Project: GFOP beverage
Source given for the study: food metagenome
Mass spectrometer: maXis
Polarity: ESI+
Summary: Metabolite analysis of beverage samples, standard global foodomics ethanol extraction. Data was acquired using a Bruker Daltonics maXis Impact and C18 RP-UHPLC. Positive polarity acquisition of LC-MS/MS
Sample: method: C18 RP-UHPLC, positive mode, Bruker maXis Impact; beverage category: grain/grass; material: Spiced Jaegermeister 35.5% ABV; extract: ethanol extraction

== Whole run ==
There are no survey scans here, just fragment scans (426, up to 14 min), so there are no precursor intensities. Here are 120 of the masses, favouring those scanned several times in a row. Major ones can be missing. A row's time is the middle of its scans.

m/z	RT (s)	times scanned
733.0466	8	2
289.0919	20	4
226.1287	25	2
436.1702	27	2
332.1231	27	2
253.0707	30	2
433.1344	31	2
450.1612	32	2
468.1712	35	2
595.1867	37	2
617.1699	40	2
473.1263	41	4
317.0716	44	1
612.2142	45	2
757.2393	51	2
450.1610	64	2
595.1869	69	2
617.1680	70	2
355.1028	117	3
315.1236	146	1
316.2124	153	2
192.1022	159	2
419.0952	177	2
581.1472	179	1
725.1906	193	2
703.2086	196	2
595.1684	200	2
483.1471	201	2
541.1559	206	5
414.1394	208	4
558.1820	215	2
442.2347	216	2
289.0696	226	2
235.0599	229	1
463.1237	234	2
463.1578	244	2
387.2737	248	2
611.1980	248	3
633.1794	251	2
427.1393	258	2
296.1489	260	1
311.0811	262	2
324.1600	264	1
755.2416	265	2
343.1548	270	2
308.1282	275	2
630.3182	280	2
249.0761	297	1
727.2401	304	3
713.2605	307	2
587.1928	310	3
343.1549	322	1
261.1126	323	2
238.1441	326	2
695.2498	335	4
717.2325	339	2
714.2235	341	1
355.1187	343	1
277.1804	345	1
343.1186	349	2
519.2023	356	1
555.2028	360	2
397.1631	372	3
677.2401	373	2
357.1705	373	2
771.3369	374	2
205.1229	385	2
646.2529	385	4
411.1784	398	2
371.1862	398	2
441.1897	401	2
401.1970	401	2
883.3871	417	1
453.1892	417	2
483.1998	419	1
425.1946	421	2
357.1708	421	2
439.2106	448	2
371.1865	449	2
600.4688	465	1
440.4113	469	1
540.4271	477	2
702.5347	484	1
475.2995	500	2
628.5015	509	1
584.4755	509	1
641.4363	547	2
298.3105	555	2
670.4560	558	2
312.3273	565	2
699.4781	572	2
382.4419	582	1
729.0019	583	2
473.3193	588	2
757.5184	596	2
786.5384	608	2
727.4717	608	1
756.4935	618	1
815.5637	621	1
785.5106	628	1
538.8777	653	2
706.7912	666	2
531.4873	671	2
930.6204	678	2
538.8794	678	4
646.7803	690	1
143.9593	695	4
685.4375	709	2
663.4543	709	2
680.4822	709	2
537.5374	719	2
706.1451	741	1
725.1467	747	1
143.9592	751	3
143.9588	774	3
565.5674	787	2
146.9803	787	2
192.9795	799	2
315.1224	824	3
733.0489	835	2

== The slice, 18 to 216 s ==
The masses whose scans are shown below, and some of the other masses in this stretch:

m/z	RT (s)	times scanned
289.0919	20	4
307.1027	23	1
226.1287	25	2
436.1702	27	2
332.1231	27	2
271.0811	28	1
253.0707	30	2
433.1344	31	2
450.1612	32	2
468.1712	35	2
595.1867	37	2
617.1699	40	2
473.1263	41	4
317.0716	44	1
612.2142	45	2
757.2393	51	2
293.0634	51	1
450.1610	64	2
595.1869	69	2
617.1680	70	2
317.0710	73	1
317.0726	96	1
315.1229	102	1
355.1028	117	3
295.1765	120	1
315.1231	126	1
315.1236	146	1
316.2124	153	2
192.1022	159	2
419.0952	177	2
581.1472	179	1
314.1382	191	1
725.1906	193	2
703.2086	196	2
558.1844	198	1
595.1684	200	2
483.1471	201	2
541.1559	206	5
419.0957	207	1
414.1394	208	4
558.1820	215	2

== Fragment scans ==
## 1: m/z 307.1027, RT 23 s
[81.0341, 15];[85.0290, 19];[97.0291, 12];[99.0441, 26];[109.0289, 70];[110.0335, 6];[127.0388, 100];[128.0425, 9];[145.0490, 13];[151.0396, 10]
Ion formula C12H19O9+; adduct and structure open. Estimated probability 1.00.
Fragment ions: m/z 81.0341 C5H5O+ | m/z 85.0290 C4H5O2+ | m/z 97.0291 C5H5O2+ | m/z 99.0441 C5H7O2+ | m/z 109.0289 C6H5O2+ (loss of C6H14O7) | m/z 127.0388 C6H7O3+ (loss of C6H12O6) | m/z 145.0490 C6H9O4+ (loss of C6H10O5) | m/z 151.0396 C8H7O3+

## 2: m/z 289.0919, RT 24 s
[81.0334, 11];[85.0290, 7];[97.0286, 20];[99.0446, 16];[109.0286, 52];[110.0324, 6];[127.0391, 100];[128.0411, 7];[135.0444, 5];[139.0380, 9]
Ion formula C12H17O8+; adduct and structure open. Estimated probability 1.00.
Fragment ions: m/z 81.0334 C5H5O+ | m/z 85.0290 C4H5O2+ | m/z 97.0286 C5H5O2+ (loss of C7H12O6) | m/z 99.0446 C5H7O2+ (loss of C7H10O6) | m/z 109.0286 C6H5O2+ (loss of C6H12O6) | m/z 127.0391 C6H7O3+ (loss of C6H10O5) | m/z 135.0444 C8H7O2+ (loss of C4H10O6)

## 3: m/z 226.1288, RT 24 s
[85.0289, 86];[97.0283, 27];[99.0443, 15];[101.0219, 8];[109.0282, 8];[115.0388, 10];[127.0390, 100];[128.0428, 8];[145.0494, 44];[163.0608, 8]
C8H20NO6+; most likely C8H16O6 as [M+NH4]+. No structure assigned. Estimated probability 0.99. Likely class: Organooxygen compounds.
Structure candidates for C8H16O6 [M+NH4]+, most likely first: 45% Eleutheroside C, CCOC1OC(CO)C(O)C(O)C1O | 13% Ethyl beta-d-galactofuranoside, CCOC1OC(C(O)CO)C(O)C1O | 42% not listed
Fragment ions: m/z 85.0289 C4H5O2+ | m/z 97.0283 C5H5O2+ | m/z 99.0443 C5H7O2+ | m/z 109.0282 C6H5O2+ | m/z 115.0388 C5H7O3+ | m/z 127.0390 C6H7O3+ | m/z 145.0494 C6H9O4+ | m/z 163.0608 C6H11O5+

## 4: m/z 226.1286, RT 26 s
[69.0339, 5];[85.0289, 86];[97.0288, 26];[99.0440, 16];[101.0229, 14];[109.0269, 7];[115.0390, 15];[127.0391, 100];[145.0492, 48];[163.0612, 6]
C8H20NO6+; most likely C8H16O6 as [M+NH4]+. No structure assigned. Estimated probability 0.99. Likely class: Organooxygen compounds.
Structure candidates for C8H16O6 [M+NH4]+, most likely first: 45% Eleutheroside C, CCOC1OC(CO)C(O)C(O)C1O | 13% Ethyl beta-d-galactofuranoside, CCOC1OC(C(O)CO)C(O)C1O | 42% not listed
Fragment ions: m/z 69.0339 C4H5O+ | m/z 85.0289 C4H5O2+ | m/z 97.0288 C5H5O2+ | m/z 99.0440 C5H7O2+ | m/z 101.0229 C4H5O3+ | m/z 115.0390 C5H7O3+ | m/z 127.0391 C6H7O3+ | m/z 145.0492 C6H9O4+ | m/z 163.0612 C6H11O5+

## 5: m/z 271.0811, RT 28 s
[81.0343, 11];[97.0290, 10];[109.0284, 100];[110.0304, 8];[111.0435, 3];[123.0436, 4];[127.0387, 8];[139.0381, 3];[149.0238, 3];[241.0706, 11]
Ion formula C12H15O7+; adduct and structure open. Estimated probability 1.00.
Fragment ions: m/z 81.0343 C5H5O+ (loss of C7H10O6) | m/z 97.0290 C5H5O2+ (loss of C7H10O5) | m/z 109.0284 C6H5O2+ (loss of C6H10O5) | m/z 123.0436 C7H7O2+ (loss of C5H8O5) | m/z 127.0387 C6H7O3+ (loss of C6H8O4) | m/z 241.0706 C11H13O6+ (loss of CH2O)

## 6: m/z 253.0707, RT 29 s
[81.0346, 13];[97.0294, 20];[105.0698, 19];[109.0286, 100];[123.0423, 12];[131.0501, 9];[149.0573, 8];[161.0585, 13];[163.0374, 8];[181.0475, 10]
Ion formula C12H13O6+; adduct and structure open. This ion alone may not settle the call. Estimated probability 0.92.
Fragment ions: m/z 97.0294 C5H5O2+ (loss of C7H8O4) | m/z 105.0698 C8H9+ (loss of C4H4O6) | m/z 109.0286 C6H5O2+ (loss of C6H8O4) | m/z 131.0501 C9H7O+ (loss of C3H6O5)

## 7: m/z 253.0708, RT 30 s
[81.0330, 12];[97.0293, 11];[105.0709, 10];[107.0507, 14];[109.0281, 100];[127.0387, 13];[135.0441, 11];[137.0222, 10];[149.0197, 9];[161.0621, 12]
Ion formula C12H13O6+; adduct and structure open. This ion alone may not settle the call. Estimated probability 0.94.
Fragment ions: m/z 81.0330 C5H5O+ (loss of C7H8O5) | m/z 97.0293 C5H5O2+ (loss of C7H8O4) | m/z 105.0709 C8H9+ (loss of C4H4O6) | m/z 109.0281 C6H5O2+ (loss of C6H8O4) | m/z 127.0387 C6H7O3+ (loss of C6H6O3) | m/z 135.0441 C8H7O2+ (loss of C4H6O4)

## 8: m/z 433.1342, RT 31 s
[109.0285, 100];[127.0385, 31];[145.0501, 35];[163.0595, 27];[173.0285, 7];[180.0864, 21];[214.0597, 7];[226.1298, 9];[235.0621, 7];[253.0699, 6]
C18H25O12+; most likely C18H24O12 as [M+H]+. No structure assigned. Estimated probability 0.71.
Fragment ions: m/z 109.0285 C6H5O2+ | m/z 127.0385 C6H7O3+ | m/z 145.0501 C6H9O4+ | m/z 163.0595 C6H11O5+ | m/z 253.0699 C12H13O6+ (loss of C6H12O6)

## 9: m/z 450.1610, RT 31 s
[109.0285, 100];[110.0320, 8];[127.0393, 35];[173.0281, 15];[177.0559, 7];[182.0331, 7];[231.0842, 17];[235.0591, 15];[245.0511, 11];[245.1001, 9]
Appears at about the same time as scan 8, and the two masses fit one molecule, C18H24O12, as [M+H]+ there and [M+NH4]+ here. That would make the ion C18H28NO12+.
Fragment ions: m/z 109.0285 C6H5O2+ | m/z 127.0393 C6H7O3+ | m/z 235.0591 C12H11O5+ | m/z 245.0511 C6H13O10+

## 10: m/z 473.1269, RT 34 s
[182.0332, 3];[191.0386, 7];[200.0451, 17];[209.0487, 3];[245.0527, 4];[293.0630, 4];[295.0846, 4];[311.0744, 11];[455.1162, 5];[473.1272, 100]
Neutral losses: H2O to 455.1162, C6H10O5 to 311.0744, C6H12O6 to 293.0630. Formula: undetermined. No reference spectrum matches.

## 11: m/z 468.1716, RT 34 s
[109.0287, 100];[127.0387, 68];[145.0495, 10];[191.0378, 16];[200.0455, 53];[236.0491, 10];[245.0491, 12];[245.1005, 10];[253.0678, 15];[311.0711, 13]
Ion formula probably C18H30NO13+. This ion alone may not settle the call. Estimated probability 0.76.
Fragment ions: m/z 109.0287 C6H5O2+ | m/z 127.0387 C6H7O3+ | m/z 145.0495 C6H9O4+ | m/z 245.0491 C6H13O10+

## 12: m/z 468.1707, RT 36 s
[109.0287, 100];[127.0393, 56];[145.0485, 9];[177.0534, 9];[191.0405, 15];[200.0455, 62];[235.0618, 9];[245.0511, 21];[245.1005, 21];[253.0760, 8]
Small ions: 127.0393 C6H7O3+, 109.0287 C6H5O2+. Formula: undetermined. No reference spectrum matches.

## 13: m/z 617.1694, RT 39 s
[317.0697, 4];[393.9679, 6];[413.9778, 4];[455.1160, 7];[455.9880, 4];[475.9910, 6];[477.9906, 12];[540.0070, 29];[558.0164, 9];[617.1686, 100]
Neutral losses: C6H10O5 to 455.1160. Formula: undetermined. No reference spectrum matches.

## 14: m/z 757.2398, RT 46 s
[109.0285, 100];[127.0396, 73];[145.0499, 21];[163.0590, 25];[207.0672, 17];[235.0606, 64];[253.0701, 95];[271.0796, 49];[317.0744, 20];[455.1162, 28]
Small ions: 127.0396 C6H7O3+. Formula candidates: C24H46N4O21P+ 0.09. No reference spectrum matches.

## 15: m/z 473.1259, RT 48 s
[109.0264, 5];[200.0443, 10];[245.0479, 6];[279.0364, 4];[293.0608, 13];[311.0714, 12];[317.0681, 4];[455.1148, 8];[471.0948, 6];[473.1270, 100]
Neutral losses: H2O to 455.1148, C6H10O5 to 311.0714, C6H12O6 to 293.0608. Formula: undetermined. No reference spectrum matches.

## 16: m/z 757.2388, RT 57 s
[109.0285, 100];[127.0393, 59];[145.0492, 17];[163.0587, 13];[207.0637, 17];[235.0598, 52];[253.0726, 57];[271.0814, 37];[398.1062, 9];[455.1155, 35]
Small ions: 127.0393 C6H7O3+. Formula: undetermined. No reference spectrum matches.

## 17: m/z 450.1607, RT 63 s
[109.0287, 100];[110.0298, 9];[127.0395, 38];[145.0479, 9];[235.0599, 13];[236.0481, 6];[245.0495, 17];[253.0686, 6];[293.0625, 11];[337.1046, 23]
C18H28NO12+; most likely C18H24O12 as [M+NH4]+. No structure assigned. Estimated probability 0.88.
Fragment ions: m/z 109.0287 C6H5O2+ | m/z 127.0395 C6H7O3+ | m/z 235.0599 C12H11O5+ | m/z 245.0495 C6H13O10+

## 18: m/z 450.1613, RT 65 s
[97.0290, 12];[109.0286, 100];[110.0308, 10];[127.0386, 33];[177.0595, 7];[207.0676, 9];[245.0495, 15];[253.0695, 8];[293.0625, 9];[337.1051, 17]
C18H28NO12+; most likely C18H24O12 as [M+NH4]+. No structure assigned. Estimated probability 0.88.
Fragment ions: m/z 97.0290 C5H5O2+ | m/z 109.0286 C6H5O2+ | m/z 127.0386 C6H7O3+ | m/z 245.0495 C6H13O10+ | m/z 253.0695 C12H13O6+ (loss of C6H15NO6)

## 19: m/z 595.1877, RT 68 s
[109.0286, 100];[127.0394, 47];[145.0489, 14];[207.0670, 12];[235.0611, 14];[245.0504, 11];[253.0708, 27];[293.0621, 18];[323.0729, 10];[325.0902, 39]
Small ions: 127.0394 C6H7O3+. Formula: undetermined. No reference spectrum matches.

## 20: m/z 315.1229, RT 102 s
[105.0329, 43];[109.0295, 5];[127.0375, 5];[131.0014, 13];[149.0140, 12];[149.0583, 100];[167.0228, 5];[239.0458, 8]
Ion formula probably C18H19O5+. A better scan would help confirm this.

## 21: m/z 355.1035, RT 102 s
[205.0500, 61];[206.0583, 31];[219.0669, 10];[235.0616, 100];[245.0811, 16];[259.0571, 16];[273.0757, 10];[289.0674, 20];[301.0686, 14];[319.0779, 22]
[M+H]+ of C16H18O9, probably Chlorogenic Acid, O=C(C=Cc1ccc(O)c(O)c1)OC1CC(O)(C(=O)O)CC(O)C1O. Estimated probability 0.76. Likely class: Cinnamic acids and derivatives. A better scan would help confirm this.
Structure candidates for C16H18O9 [M+H]+, most likely first: 76% Chlorogenic Acid, O=C(C=Cc1ccc(O)c(O)c1)OC1CC(O)(C(=O)O)CC(O)C1O | 3% Cryptochlorogenic acid, O=C(C=Cc1ccc(O)c(O)c1)OC1C(O)CC(O)(C(=O)O)CC1O | 21% not listed
Fragment ions: m/z 205.0500 C11H9O4+ (loss of C5H10O5) | m/z 206.0583 C11H10O4+• | m/z 235.0616 C12H11O5+ (loss of C4H8O4) | m/z 245.0811 C14H13O4+ (loss of C2H6O5) | m/z 273.0757 C15H13O5+

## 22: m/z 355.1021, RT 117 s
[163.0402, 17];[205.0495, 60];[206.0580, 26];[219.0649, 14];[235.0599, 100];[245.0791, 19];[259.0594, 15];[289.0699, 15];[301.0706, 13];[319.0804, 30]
Level 3: C16H18O9 | [M+H]+ | Isobiflorin or isomer | C1(O)C(CO)OC(c2c(O)cc(O)c3c(=O)cc(C)oc23)C(O)C1O. Class: Organic oxygen compounds > Organooxygen compounds.
Fragment ions: m/z 205.0495 C11H9O4+ (loss of C5H10O5) | m/z 206.0580 C11H10O4+• | m/z 219.0649 C12H11O4+ (loss of C4H8O5) | m/z 235.0599 C12H11O5+ (loss of C4H8O4) | m/z 259.0594 C14H11O5+ | m/z 289.0699 C15H13O6+ | m/z 301.0706 C16H13O6+ (loss of 3 H2O) | m/z 319.0804 C16H15O7+ (loss of 2 H2O)

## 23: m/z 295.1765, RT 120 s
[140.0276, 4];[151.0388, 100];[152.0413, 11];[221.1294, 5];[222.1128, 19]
Formula candidates: C14H23N4O3+ 0.24. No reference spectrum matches.

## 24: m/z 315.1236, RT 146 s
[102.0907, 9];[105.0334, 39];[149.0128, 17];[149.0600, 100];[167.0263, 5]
[M+H]+ of C18H18O5; best candidate, uncertain: Diethylene glycol dibenzoate, O=C(OCCOCCOC(=O)c1ccccc1)c1ccccc1. Estimated probability 0.65.
Structure candidates for C18H18O5 [M+H]+, most likely first: 65% Diethylene glycol dibenzoate, O=C(OCCOCCOC(=O)c1ccccc1)c1ccccc1 | 35% not listed
Fragment ions: m/z 105.0334 C7H5O+ | m/z 149.0600 C9H9O2+ (loss of C9H10O3)

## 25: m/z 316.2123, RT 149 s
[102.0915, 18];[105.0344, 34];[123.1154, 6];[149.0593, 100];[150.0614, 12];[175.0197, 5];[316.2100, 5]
C16H30NO5+; most likely C16H29NO5 as [M+H]+. No structure assigned. A better scan would help confirm this. Estimated probability 0.85.
Structure candidates for C16H29NO5 [M+H]+, most likely first: 9% COC(=O)CCC(=O)OCCN1C(C)(C)CC(O)CC1(C)C | 3% CC1(C)CC(OC(=O)CCCC(=O)O)CC(C)(C)N1CCO (in silico) | 88% not listed
Fragment ions: m/z 102.0915 C5H12NO+ | m/z 105.0344 C7H5O+ | m/z 149.0593 C9H9O2+ | m/z 316.2100 precursor

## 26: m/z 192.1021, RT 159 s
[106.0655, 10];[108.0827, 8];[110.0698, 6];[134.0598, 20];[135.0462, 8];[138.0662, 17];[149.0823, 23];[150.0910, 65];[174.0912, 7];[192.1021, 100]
Ion formula probably C11H14NO2+. The call may need more than this one scan. Estimated probability 0.84.
Fragment ions: m/z 106.0655 C7H8N+ (loss of C4H6O2) | m/z 134.0598 C8H8NO+ (loss of C3H6O) | m/z 150.0910 C9H12NO+ (loss of C2H2O) | m/z 174.0912 C11H12NO+ (loss of H2O) | m/z 192.1021 precursor

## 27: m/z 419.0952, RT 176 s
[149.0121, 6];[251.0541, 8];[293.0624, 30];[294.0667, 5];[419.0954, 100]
C18H20NaO10+; most likely C18H20O10 as [M+Na]+. No structure assigned. Estimated probability 0.93.
Fragment ions: m/z 293.0624 C12H14NaO7+ (loss of C6H6O3) | m/z 419.0954 precursor

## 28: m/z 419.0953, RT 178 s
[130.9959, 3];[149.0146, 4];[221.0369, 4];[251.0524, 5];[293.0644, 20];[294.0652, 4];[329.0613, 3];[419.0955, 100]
C18H20NaO10+; most likely C18H20O10 as [M+Na]+. No structure assigned. Estimated probability 0.90.
Fragment ions: m/z 130.9959 C2H4NaO5+ | m/z 251.0524 C10H12NaO6+ (loss of C8H8O4) | m/z 419.0955 precursor

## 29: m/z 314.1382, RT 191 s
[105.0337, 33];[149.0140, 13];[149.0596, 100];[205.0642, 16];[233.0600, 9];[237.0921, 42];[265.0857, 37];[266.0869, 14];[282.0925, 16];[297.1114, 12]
Neutral losses: NH3 to 297.1114. Formula candidates: C18H20NO4+ 0.83. If C18H20NO4+: peaks explained: 297.1114 C18H17O4+, 265.0857 C17H13O3+, 237.0921 C16H13O2+, 233.0600 C16H9O2+, 205.0642 C15H9O+, 149.0596 C9H9O2+, 105.0337 C7H5O+. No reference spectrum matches.

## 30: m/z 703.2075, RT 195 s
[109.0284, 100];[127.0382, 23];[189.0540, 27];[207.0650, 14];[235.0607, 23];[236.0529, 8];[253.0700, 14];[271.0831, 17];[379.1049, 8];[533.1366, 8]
Formula candidates: C30H39O19+ 0.75. The first would be C30H38O19 as [M+H]+. If C30H39O19+: fragment formulas: 533.1366 C18H29O18+, 379.1049 C18H19O9+, 271.0831 C12H15O7+, 253.0700 C12H13O6+, 235.0607 C12H11O5+, 207.0650 C11H11O4+, 189.0540 C11H9O3+, 127.0382 C6H7O3+, 109.0284 C6H5O2+. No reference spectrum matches.

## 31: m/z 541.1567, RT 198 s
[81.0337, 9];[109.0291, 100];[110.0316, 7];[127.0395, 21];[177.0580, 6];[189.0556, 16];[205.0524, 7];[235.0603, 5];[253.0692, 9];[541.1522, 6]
Ion formula probably C24H29O14+. Estimated probability 0.74.
Fragment ions: m/z 81.0337 C5H5O+ | m/z 109.0291 C6H5O2+ | m/z 127.0395 C6H7O3+ | m/z 189.0556 C11H9O3+ | m/z 235.0603 C12H11O5+ | m/z 541.1522 precursor

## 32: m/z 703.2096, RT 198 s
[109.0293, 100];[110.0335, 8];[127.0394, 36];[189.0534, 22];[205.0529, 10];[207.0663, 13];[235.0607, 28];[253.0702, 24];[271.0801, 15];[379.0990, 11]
Small ions: 127.0394 C6H7O3+, 109.0293 C6H5O2+. Formula: undetermined. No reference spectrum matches.

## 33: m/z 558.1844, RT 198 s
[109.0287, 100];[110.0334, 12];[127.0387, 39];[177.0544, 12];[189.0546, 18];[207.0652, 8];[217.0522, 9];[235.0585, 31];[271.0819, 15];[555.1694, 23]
C24H32NO14+; most likely C24H28O14 as [M+NH4]+. No structure assigned. Estimated probability 0.76.
Fragment ions: m/z 109.0287 C6H5O2+ | m/z 127.0387 C6H7O3+ | m/z 177.0544 C10H9O3+ | m/z 189.0546 C11H9O3+ | m/z 207.0652 C11H11O4+ | m/z 271.0819 C12H15O7+

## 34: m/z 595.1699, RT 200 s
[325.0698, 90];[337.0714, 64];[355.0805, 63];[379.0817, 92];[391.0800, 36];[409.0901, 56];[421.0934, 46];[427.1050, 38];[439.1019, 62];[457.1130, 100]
[M+H]+ of Vicenin 2 (C27H30O15); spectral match. O=c1cc(-c2ccc(O)cc2)oc2c(C3OC(CO)C(O)C(O)C3O)c(O)c(C3OC(CO)C(O)C(O)C3O)c(O)c12 Ambiguous: 5,7-dihydroxy-3-(4-hydroxyphenyl)-6,8-bis[3,4,5-trihydroxy-6-(hydroxymethyl)oxan-2-yl]chromen-4-one (O=c1c(-c2ccc(O)cc2)coc2c(C3OC(CO)C(O)C(O)C3O)c(O)c(C3OC(CO)C(O)C(O)C3O)c(O)c12) fits too. Compound class: Phenylpropanoids and polyketides / Flavonoids.
Fragment ions: m/z 325.0698 C18H13O6+ | m/z 337.0714 C19H13O6+ | m/z 355.0805 C19H15O7+ | m/z 427.1050 C22H19O9+ (loss of C5H12O6) | m/z 457.1130 C23H21O10+ (loss of C4H10O5)

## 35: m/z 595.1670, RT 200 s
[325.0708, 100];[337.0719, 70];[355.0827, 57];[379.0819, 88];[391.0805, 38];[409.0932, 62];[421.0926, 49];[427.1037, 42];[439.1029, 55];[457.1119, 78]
[M+H]+ of Vicenin 2 (C27H30O15); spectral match. O=c1cc(-c2ccc(O)cc2)oc2c(C3OC(CO)C(O)C(O)C3O)c(O)c(C3OC(CO)C(O)C(O)C3O)c(O)c12 The spectrum does not separate it from 5,7-dihydroxy-3-(4-hydroxyphenyl)-6,8-bis[3,4,5-trihydroxy-6-(hydroxymethyl)oxan-2-yl]chromen-4-one (O=c1c(-c2ccc(O)cc2)coc2c(C3OC(CO)C(O)C(O)C3O)c(O)c(C3OC(CO)C(O)C(O)C3O)c(O)c12). Class: Flavonoids.
Fragment ions: m/z 325.0708 C18H13O6+ | m/z 337.0719 C19H13O6+ | m/z 355.0827 C19H15O7+ | m/z 427.1037 C22H19O9+ (loss of C5H12O6) | m/z 457.1119 C23H21O10+ (loss of C4H10O5)

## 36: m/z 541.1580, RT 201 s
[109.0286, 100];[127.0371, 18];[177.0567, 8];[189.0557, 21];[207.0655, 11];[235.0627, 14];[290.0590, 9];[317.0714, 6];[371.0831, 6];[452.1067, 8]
Ion formula probably C24H29O14+. Estimated probability 0.74.
Fragment ions: m/z 109.0286 C6H5O2+ | m/z 189.0557 C11H9O3+ | m/z 207.0655 C11H11O4+ | m/z 317.0714 C9H17O12+ | m/z 371.0831 C12H19O13+ (loss of C12H10O)

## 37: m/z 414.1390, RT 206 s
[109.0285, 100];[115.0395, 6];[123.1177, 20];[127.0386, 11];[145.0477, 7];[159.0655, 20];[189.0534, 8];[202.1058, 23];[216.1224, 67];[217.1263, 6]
Small ions: 123.1177 C9H15+, 115.0395 C5H7O3+. Formula: undetermined. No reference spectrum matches.

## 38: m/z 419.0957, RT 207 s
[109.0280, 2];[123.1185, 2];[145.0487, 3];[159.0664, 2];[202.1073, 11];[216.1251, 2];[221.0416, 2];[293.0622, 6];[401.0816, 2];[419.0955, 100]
Ion formula C18H20NaO10+; adduct and structure open. This ion alone may not settle the call.

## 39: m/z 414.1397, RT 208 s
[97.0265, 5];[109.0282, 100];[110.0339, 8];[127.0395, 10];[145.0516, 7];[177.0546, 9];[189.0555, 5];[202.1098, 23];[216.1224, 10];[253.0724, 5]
C18H24NO10+; most likely C18H20O10 as [M+NH4]+. No structure assigned. Estimated probability 0.91.
Fragment ions: m/z 109.0282 C6H5O2+ | m/z 127.0395 C6H7O3+ | m/z 177.0546 C10H9O3+ | m/z 189.0555 C11H9O3+ | m/z 216.1224 C10H18NO4+ (loss of C8H6O6) | m/z 253.0724 C12H13O6+ (loss of C6H11NO4)

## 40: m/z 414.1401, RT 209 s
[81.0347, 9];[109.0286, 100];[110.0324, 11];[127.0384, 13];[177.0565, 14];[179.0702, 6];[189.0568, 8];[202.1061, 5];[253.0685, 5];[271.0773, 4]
C18H24NO10+; most likely C18H20O10 as [M+NH4]+. No structure assigned. Estimated probability 0.93.
Fragment ions: m/z 109.0286 C6H5O2+ | m/z 127.0384 C6H7O3+ | m/z 177.0565 C13H7N+• | m/z 179.0702 C10H11O3+

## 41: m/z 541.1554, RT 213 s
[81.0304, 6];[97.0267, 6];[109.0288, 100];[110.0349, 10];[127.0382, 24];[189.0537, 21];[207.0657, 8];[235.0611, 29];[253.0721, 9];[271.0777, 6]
Ion formula probably C24H29O14+. Estimated probability 0.74.
Fragment ions: m/z 109.0288 C6H5O2+ | m/z 127.0382 C6H7O3+ | m/z 189.0537 C11H9O3+ | m/z 207.0657 C11H11O4+ | m/z 235.0611 C12H11O5+ | m/z 253.0721 C12H13O6+

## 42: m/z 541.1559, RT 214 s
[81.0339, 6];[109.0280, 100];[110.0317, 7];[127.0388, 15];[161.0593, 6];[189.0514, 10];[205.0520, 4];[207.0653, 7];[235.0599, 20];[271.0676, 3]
Ion formula probably C24H29O14+. Estimated probability 0.74.
Fragment ions: m/z 81.0339 C5H5O+ | m/z 109.0280 C6H5O2+ | m/z 127.0388 C6H7O3+ | m/z 161.0593 C10H9O2+ | m/z 207.0653 C11H11O4+ | m/z 235.0599 C12H11O5+

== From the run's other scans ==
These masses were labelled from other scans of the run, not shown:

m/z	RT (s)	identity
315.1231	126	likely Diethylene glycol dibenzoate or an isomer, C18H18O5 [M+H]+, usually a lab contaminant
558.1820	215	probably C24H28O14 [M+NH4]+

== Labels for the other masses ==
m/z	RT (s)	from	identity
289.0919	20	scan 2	C12H17O8+
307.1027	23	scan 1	C12H19O9+
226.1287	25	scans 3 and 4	probably C8H16O6 [M+NH4]+
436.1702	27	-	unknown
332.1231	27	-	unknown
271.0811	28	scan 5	C12H15O7+
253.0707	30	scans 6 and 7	probably C12H13O6+
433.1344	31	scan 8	probably C18H24O12 [M+H]+
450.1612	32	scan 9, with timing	probably [M+NH4]+ of the molecule that gives 433.1344 (C18H24O12)
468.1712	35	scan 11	tentatively C18H30NO13+
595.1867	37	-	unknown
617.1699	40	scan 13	unknown
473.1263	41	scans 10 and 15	unknown
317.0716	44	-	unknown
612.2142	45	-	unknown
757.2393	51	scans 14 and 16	unknown
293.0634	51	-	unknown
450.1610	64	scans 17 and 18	probably C18H24O12 [M+NH4]+
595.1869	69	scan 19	unknown
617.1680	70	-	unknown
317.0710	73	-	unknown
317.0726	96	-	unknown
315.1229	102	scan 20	tentatively C18H19O5+
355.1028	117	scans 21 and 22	likely Chlorogenic Acid, C16H18O9 [M+H]+
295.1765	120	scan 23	unknown
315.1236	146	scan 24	tentatively Diethylene glycol dibenzoate, C18H18O5 [M+H]+, usually a lab contaminant
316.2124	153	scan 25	probably C16H29NO5 [M+H]+
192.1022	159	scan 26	tentatively C11H14NO2+
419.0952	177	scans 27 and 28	probably C18H20O10 [M+Na]+
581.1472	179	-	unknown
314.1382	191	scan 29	unknown
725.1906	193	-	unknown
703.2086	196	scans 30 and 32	unknown
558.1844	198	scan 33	probably C24H28O14 [M+NH4]+
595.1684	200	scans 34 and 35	putatively Vicenin 2 or an isomer, C27H30O15 [M+H]+
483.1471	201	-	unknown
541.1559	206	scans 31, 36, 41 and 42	tentatively C24H29O14+
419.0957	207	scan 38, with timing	probably [M+Na]+ of the molecule that gives 414.1394 (C18H20O10)
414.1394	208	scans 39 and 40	probably C18H20O10 [M+NH4]+

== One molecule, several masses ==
- At 31 s, 2 masses probably come from one molecule, C18H24O12: 433.1344 [M+H]+ and 450.1612 [M+NH4]+.
- At 208 s, 2 masses probably come from one molecule, C18H20O10: 414.1394 [M+NH4]+ and 419.0957 [M+Na]+.